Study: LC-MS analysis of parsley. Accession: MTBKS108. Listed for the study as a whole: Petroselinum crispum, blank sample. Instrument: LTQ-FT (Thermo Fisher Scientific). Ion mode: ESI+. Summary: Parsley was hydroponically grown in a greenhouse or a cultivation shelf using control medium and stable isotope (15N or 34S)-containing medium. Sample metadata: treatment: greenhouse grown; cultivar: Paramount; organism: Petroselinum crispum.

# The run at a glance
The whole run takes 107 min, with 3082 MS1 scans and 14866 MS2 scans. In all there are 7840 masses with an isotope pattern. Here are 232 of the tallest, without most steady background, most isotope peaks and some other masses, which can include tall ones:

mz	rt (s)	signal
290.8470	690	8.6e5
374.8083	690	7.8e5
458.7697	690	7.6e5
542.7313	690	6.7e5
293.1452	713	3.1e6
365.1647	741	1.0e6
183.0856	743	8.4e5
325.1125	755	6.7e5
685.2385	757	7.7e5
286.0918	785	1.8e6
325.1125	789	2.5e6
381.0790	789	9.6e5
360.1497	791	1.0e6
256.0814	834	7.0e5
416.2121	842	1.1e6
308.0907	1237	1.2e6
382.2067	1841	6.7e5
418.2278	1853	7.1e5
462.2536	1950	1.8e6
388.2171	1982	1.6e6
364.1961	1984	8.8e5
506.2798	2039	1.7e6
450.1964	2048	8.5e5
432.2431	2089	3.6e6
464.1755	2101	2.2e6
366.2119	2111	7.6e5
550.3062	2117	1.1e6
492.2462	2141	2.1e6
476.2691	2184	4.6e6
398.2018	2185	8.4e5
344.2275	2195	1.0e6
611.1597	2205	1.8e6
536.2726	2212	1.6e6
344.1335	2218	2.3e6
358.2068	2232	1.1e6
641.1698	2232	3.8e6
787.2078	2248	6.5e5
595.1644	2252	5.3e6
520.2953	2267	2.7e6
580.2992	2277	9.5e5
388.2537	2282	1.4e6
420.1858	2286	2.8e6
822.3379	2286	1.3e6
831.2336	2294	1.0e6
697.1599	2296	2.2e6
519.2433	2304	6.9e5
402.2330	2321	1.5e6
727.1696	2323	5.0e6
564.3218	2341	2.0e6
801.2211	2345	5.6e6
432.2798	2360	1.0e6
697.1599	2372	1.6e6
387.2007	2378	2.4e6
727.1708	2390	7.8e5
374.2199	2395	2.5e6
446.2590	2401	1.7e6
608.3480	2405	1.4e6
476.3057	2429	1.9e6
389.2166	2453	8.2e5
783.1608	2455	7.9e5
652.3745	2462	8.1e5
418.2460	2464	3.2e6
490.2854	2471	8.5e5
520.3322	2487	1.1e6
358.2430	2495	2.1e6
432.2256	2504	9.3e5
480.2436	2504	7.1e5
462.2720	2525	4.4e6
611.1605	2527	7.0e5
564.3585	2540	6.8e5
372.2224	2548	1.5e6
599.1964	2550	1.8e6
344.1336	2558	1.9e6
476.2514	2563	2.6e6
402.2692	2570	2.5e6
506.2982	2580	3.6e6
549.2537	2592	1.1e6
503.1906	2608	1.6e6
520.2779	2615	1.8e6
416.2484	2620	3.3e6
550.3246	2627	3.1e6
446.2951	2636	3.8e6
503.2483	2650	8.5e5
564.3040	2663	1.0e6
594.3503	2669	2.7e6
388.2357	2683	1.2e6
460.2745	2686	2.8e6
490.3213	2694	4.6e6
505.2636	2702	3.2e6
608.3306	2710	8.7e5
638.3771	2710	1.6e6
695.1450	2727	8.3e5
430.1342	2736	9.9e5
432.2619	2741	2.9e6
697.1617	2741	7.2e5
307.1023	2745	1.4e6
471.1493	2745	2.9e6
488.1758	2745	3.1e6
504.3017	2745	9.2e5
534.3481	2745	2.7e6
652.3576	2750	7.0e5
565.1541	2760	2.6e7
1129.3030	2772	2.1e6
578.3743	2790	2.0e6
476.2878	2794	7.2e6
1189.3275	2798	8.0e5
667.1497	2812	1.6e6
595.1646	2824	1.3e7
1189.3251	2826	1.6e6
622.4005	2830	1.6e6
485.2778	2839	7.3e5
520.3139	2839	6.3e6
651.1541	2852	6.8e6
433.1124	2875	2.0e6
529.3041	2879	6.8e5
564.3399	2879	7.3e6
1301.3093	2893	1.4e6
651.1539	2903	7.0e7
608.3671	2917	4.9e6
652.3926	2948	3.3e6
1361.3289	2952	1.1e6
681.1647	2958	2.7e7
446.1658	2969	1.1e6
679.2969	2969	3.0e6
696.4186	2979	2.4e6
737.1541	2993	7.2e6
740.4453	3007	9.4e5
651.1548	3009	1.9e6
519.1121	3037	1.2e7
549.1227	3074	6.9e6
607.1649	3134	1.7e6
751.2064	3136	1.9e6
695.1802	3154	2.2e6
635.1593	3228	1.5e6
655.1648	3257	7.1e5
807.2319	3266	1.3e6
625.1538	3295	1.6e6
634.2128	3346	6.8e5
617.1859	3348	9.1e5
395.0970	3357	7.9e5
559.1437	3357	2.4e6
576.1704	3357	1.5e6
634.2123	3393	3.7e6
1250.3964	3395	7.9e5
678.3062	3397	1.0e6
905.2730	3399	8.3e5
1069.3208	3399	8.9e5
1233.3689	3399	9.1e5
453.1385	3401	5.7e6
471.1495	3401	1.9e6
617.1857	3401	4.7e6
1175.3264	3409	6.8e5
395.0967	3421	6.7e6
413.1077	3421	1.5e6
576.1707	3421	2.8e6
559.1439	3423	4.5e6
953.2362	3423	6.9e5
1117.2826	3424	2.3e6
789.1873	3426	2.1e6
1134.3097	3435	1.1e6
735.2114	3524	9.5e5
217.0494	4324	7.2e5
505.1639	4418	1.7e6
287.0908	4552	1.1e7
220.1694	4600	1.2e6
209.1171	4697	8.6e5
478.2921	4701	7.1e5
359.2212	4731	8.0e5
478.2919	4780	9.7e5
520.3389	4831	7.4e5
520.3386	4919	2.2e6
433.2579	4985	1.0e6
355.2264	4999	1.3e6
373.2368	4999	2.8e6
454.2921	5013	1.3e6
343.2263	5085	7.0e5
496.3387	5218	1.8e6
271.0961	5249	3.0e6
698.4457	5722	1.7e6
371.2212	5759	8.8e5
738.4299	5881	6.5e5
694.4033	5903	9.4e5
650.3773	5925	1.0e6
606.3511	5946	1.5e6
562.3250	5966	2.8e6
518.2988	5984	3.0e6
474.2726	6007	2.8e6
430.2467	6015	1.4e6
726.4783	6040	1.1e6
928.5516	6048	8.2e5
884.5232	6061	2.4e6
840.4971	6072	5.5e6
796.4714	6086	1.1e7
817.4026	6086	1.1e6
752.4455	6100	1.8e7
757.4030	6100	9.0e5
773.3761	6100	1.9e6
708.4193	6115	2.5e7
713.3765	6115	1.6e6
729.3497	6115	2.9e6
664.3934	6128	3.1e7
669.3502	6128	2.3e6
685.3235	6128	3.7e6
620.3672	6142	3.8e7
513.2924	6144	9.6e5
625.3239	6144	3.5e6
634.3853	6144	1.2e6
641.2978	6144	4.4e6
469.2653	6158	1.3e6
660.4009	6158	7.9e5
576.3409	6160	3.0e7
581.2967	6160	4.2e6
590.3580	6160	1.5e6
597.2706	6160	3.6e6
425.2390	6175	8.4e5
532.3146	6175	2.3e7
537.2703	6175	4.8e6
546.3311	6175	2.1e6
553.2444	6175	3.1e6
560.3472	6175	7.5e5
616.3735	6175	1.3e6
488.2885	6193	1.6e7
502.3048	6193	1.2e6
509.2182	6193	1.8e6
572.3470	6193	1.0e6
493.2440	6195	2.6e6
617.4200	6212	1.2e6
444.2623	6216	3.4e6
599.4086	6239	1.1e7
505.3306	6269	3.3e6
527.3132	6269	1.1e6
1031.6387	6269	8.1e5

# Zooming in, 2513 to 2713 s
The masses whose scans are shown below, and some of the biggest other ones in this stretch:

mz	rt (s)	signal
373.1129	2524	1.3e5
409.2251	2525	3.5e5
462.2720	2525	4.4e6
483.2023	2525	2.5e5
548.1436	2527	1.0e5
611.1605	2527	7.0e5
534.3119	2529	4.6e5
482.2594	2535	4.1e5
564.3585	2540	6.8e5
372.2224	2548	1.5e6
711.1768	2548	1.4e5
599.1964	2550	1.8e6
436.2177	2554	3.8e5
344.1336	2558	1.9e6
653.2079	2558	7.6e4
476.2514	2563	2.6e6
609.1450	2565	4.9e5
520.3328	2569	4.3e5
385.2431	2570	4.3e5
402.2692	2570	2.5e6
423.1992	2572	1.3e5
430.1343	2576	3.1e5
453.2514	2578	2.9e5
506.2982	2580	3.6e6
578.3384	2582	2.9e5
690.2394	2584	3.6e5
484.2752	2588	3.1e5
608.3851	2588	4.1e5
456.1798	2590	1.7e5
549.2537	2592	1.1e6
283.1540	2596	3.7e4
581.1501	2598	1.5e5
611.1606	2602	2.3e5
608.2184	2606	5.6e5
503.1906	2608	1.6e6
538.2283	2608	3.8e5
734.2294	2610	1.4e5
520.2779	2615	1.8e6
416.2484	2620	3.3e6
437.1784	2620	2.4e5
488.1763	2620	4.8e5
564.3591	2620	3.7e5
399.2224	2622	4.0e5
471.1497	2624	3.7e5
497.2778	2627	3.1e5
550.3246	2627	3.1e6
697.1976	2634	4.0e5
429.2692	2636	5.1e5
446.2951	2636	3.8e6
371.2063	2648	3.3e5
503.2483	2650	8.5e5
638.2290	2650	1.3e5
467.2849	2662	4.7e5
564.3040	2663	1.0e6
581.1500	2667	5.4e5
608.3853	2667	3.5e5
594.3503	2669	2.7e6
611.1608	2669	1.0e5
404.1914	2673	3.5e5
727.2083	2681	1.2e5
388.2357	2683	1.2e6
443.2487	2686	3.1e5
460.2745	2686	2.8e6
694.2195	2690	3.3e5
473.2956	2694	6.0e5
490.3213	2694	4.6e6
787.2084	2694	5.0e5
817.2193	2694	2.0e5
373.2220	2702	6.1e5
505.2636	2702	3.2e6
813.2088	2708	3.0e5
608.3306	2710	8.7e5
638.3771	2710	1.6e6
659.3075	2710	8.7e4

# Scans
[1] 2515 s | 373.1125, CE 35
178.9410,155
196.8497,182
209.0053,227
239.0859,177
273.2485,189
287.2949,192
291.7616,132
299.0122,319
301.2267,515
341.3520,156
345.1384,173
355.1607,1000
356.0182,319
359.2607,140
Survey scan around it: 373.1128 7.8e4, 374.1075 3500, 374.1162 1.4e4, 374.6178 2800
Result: No formula scored well. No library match.

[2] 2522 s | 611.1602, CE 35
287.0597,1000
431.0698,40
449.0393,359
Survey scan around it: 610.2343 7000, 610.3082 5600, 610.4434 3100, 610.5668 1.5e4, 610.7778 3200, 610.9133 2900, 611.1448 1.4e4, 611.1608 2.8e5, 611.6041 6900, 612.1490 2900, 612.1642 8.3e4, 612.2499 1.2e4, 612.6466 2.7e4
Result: Composition C27H31O16+; not identified further. This scan alone may not settle the call.

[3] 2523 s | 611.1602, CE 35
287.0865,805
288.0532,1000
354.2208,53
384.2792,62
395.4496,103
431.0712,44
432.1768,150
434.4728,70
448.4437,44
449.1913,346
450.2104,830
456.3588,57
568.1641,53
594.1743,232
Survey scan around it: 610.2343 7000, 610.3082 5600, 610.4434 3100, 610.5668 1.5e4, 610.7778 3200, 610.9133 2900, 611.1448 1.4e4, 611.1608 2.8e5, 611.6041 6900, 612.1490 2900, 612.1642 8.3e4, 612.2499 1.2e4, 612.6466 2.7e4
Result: Ion formula probably C27H31O16+. This scan alone may not settle the call. Some main peaks are unassigned, so the spectrum may be mixed.

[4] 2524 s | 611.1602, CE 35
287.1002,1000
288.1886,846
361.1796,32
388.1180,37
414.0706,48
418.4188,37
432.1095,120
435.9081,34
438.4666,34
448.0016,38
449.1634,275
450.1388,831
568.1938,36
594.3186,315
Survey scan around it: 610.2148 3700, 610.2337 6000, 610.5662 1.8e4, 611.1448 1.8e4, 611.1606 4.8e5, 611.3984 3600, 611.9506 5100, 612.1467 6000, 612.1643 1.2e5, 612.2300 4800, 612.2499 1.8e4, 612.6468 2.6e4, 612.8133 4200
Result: Composition C27H31O16+; not identified further. This scan alone may not settle the call.

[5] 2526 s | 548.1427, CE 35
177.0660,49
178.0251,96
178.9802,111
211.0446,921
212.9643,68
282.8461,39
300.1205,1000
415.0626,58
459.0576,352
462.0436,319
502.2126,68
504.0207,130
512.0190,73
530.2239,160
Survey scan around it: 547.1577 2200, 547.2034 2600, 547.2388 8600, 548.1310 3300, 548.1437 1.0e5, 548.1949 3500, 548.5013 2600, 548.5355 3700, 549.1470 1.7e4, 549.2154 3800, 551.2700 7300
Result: No formula scored well. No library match.

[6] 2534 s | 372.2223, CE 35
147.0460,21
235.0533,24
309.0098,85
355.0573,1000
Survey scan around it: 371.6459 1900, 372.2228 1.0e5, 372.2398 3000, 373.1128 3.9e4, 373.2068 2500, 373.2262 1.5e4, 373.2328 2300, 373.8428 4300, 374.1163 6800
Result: Reads as siloxane background ion. This scan alone may not settle the call.

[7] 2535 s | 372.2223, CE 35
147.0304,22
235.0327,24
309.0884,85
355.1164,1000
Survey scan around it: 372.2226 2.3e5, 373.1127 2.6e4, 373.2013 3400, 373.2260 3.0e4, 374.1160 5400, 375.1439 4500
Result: Reads as siloxane background ion. This scan alone may not settle the call.

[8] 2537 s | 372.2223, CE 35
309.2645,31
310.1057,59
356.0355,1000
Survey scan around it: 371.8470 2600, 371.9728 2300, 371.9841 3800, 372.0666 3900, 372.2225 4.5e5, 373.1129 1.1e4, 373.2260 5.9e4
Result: Reads as siloxane background ion. This scan alone may not settle the call.

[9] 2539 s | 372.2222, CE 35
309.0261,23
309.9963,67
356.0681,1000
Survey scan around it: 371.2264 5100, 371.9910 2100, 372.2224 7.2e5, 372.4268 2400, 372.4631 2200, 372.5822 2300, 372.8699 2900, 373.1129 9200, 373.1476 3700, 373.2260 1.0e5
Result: Reads as siloxane background ion. This scan alone may not settle the call.

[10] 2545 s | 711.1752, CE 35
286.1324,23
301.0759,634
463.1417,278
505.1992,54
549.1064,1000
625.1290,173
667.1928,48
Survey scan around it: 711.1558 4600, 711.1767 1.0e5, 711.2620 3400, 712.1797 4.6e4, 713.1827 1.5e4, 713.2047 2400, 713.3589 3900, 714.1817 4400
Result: Ranked ion formulas (unconfirmed): C25H36N4O18P+ 0.09. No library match.

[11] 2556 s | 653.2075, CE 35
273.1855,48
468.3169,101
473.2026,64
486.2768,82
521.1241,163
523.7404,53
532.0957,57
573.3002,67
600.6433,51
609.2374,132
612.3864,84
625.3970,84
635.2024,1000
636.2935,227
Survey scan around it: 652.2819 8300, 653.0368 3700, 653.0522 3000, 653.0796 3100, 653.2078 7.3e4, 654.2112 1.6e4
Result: Ion formula probably C30H37O16+.

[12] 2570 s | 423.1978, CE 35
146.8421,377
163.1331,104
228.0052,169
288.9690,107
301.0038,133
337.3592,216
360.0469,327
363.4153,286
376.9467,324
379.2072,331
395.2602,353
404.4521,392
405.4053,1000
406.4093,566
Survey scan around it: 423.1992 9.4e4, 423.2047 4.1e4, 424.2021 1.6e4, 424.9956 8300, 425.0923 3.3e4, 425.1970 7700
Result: Mass differences fit CO2 to 379.2072. No formula scored well. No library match.

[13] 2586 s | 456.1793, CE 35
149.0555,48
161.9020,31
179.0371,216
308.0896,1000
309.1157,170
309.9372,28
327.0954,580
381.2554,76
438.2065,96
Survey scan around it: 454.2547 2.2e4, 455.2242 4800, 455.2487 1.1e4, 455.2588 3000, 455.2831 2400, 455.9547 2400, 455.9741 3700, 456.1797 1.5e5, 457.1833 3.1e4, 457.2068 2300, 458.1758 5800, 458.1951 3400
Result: No formula scored well. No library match.

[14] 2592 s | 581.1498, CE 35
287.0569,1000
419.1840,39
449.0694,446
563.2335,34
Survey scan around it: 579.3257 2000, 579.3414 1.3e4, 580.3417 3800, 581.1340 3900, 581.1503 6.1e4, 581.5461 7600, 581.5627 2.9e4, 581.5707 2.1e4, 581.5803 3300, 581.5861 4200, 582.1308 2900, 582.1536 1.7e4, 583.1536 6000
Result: Composition C26H29O15+; not identified further. The spectrum may be mixed.

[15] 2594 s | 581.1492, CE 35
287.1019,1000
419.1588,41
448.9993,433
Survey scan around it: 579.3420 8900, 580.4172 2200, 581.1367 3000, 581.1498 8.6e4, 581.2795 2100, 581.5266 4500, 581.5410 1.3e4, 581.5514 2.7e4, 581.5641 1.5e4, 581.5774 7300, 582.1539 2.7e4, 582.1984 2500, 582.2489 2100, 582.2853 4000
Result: Composition C26H29O15+; not identified further. This scan alone may not settle the call. Some main peaks are unassigned, so the spectrum may be mixed.

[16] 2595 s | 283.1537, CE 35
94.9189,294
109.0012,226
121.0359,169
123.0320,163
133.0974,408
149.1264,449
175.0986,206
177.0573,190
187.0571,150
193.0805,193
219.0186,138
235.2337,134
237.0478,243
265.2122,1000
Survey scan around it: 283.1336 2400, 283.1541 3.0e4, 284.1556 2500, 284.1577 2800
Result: No formula scored well. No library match.

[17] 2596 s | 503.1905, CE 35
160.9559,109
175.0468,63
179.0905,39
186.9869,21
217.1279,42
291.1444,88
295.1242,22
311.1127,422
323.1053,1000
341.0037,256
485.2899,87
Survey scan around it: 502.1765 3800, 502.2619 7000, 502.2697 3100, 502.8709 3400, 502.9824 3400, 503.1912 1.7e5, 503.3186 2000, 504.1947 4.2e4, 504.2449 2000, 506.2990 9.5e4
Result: No formula scored well. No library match.

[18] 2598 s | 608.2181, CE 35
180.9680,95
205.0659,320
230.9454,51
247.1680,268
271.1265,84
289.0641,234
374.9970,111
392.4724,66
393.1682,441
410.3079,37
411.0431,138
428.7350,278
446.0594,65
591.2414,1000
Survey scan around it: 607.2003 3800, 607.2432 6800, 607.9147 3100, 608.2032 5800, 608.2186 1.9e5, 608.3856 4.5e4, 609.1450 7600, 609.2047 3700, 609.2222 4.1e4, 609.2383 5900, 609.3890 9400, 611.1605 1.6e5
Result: Ion formula probably C25H38NO16+.

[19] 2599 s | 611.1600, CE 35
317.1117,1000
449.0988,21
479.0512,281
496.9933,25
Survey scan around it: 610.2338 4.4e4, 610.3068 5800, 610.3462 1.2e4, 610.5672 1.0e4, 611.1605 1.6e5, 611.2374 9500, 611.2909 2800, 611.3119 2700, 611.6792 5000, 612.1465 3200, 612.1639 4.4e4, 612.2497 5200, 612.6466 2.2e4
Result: Composition C27H31O16+; not identified further. This scan alone may not settle the call. Some main peaks are unassigned, so the spectrum may be mixed.

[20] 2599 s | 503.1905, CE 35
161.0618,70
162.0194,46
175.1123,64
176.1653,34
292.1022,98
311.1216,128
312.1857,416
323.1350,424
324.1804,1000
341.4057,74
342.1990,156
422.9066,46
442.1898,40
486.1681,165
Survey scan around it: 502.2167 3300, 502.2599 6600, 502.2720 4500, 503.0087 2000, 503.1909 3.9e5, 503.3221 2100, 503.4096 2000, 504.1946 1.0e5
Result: Ranked ion formulas (unconfirmed): C25H29F2N4O3S+ 0.25. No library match.

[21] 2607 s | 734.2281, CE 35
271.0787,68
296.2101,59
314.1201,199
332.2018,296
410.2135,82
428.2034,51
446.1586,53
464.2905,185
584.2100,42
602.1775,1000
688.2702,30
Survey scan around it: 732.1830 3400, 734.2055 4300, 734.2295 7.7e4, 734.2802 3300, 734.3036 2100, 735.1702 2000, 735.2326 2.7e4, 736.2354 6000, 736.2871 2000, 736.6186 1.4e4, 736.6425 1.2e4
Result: Ranked ion formulas (unconfirmed): C32H41NNaO17+ 0.24. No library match.

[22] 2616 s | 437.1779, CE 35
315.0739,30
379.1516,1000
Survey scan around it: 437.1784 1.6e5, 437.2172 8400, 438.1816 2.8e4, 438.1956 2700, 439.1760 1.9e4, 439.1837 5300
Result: No formula scored well. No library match.

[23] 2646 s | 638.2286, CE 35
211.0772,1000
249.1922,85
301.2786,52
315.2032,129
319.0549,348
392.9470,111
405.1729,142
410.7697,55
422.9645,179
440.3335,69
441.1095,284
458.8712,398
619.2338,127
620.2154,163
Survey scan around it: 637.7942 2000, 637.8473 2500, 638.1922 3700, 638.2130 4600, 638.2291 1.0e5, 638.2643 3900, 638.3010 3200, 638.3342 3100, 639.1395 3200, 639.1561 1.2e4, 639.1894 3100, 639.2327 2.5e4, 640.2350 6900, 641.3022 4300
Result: Ion formula probably C26H40NO17+. This scan alone may not settle the call.

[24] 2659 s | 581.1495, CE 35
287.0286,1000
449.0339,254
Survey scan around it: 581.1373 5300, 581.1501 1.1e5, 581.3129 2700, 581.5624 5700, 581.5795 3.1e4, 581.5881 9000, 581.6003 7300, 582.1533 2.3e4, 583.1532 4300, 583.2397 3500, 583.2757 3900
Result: Composition C26H29O15+; not identified further. This scan alone may not settle the call. Some main peaks are unassigned, so the spectrum may be mixed.

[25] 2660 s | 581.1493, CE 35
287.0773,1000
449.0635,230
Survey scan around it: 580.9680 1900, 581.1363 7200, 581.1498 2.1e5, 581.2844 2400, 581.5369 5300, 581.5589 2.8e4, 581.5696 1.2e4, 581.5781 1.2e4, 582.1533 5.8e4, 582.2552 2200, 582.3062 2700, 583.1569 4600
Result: Ion formula probably C26H29O15+. This scan alone may not settle the call.

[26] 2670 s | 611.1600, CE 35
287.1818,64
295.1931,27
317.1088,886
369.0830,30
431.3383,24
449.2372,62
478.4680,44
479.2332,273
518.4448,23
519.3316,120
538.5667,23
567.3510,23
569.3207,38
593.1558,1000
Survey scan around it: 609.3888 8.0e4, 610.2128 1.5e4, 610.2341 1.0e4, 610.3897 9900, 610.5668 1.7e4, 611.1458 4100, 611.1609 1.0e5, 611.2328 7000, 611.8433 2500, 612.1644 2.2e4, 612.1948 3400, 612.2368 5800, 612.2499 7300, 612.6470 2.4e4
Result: Ion formula probably C27H31O16+. This scan alone may not settle the call.

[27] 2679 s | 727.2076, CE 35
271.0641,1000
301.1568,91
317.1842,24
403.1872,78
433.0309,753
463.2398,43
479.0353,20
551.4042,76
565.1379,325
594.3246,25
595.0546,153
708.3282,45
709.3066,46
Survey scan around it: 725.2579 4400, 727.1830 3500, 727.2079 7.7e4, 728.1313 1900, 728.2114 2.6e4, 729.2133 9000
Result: Ranked ion formulas (unconfirmed): C24H43N2O21S+ 0.24. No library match.

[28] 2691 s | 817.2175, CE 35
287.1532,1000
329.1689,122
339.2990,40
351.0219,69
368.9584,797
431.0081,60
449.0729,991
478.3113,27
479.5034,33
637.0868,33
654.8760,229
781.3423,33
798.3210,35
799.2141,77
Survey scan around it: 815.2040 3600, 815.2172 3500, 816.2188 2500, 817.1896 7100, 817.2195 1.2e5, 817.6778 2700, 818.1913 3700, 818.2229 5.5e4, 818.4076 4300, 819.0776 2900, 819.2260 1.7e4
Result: Ion formula probably C38H41O20+. This scan alone may not settle the call.

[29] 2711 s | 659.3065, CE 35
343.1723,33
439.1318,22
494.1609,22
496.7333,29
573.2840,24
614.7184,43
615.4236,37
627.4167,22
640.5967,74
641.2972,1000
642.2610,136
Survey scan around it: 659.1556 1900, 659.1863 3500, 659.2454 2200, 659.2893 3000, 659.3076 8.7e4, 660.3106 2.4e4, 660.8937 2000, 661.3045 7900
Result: Mass differences fit H2O to 641.2972. Ranked ion formulas (unconfirmed): C34H42F3N4O6+ 0.93. If right, neutral C34H41F3N4O6, [M+H]+. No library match.

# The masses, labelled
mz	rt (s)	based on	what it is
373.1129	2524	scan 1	unassigned
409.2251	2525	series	likely an ethoxylated polymer, one of a series with steps of C2H4O
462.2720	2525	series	likely an ethoxylated polymer, one of a series with steps of C2H4O
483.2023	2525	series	likely an ethoxylated polymer, one of a series with steps of C2H4O
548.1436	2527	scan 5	unassigned
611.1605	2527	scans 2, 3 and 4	probably C27H31O16+
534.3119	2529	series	likely an ethoxylated polymer, one of a series with steps of C2H4O
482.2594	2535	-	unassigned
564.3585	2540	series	likely an ethoxylated polymer, one of a series with steps of C2H4O
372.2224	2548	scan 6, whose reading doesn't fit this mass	likely an ethoxylated polymer, one of a series with steps of C2H4O
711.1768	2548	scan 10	unassigned
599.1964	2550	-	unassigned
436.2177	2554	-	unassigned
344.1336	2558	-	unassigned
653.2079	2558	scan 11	tentatively C30H37O16+
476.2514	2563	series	likely an ethoxylated polymer, one of a series with steps of C2H4O
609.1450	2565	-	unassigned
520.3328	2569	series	likely an ethoxylated polymer, one of a series with steps of C2H4O
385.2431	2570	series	likely an ethoxylated polymer, one of a series with steps of C2H4O
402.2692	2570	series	likely an ethoxylated polymer, one of a series with steps of C2H4O
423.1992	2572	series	likely an ethoxylated polymer, one of a series with steps of C2H4O
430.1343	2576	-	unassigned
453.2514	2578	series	likely an ethoxylated polymer, one of a series with steps of C2H4O
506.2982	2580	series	likely an ethoxylated polymer, one of a series with steps of C2H4O
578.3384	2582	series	likely an ethoxylated polymer, one of a series with steps of C2H4O
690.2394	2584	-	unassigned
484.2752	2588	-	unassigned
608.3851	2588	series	likely an ethoxylated polymer, one of a series with steps of C2H4O
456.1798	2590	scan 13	unassigned
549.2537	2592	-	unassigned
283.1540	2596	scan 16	unassigned
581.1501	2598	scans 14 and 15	probably C26H29O15+ (the spectrum may be mixed)
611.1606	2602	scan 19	probably C27H31O16+ (the spectrum may be mixed)
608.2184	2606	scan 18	tentatively C25H38NO16+
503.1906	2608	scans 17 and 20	unassigned
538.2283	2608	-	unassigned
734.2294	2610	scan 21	unassigned
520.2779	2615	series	likely an ethoxylated polymer, one of a series with steps of C2H4O
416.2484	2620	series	likely an ethoxylated polymer, one of a series with steps of C2H4O
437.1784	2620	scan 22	unassigned
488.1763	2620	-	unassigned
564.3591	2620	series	likely an ethoxylated polymer, one of a series with steps of C2H4O
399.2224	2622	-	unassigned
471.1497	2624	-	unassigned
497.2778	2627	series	likely an ethoxylated polymer, one of a series with steps of C2H4O
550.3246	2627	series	likely an ethoxylated polymer, one of a series with steps of C2H4O
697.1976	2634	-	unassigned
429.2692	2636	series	likely an ethoxylated polymer, one of a series with steps of C2H4O
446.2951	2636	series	likely an ethoxylated polymer, one of a series with steps of C2H4O
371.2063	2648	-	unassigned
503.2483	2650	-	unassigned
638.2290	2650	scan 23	tentatively C26H40NO17+
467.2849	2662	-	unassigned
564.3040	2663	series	likely an ethoxylated polymer, one of a series with steps of C2H4O
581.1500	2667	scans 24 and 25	probably C26H29O15+ (the spectrum may be mixed)
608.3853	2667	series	likely an ethoxylated polymer, one of a series with steps of C2H4O
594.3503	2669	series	likely an ethoxylated polymer, one of a series with steps of C2H4O
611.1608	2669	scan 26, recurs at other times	tentatively C27H31O16+ (perhaps background, or a peak's tail)
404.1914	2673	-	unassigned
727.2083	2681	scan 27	unassigned
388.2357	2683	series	likely an ethoxylated polymer, one of a series with steps of C2H4O
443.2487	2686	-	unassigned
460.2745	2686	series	likely an ethoxylated polymer, one of a series with steps of C2H4O
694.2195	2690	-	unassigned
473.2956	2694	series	likely an ethoxylated polymer, one of a series with steps of C2H4O
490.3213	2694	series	likely an ethoxylated polymer, one of a series with steps of C2H4O
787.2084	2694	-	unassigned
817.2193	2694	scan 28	tentatively C38H41O20+
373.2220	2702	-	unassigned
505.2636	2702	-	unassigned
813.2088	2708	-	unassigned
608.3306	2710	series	likely an ethoxylated polymer, one of a series with steps of C2H4O
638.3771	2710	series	likely an ethoxylated polymer, one of a series with steps of C2H4O
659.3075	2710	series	likely an ethoxylated polymer, one of a series with steps of C2H4O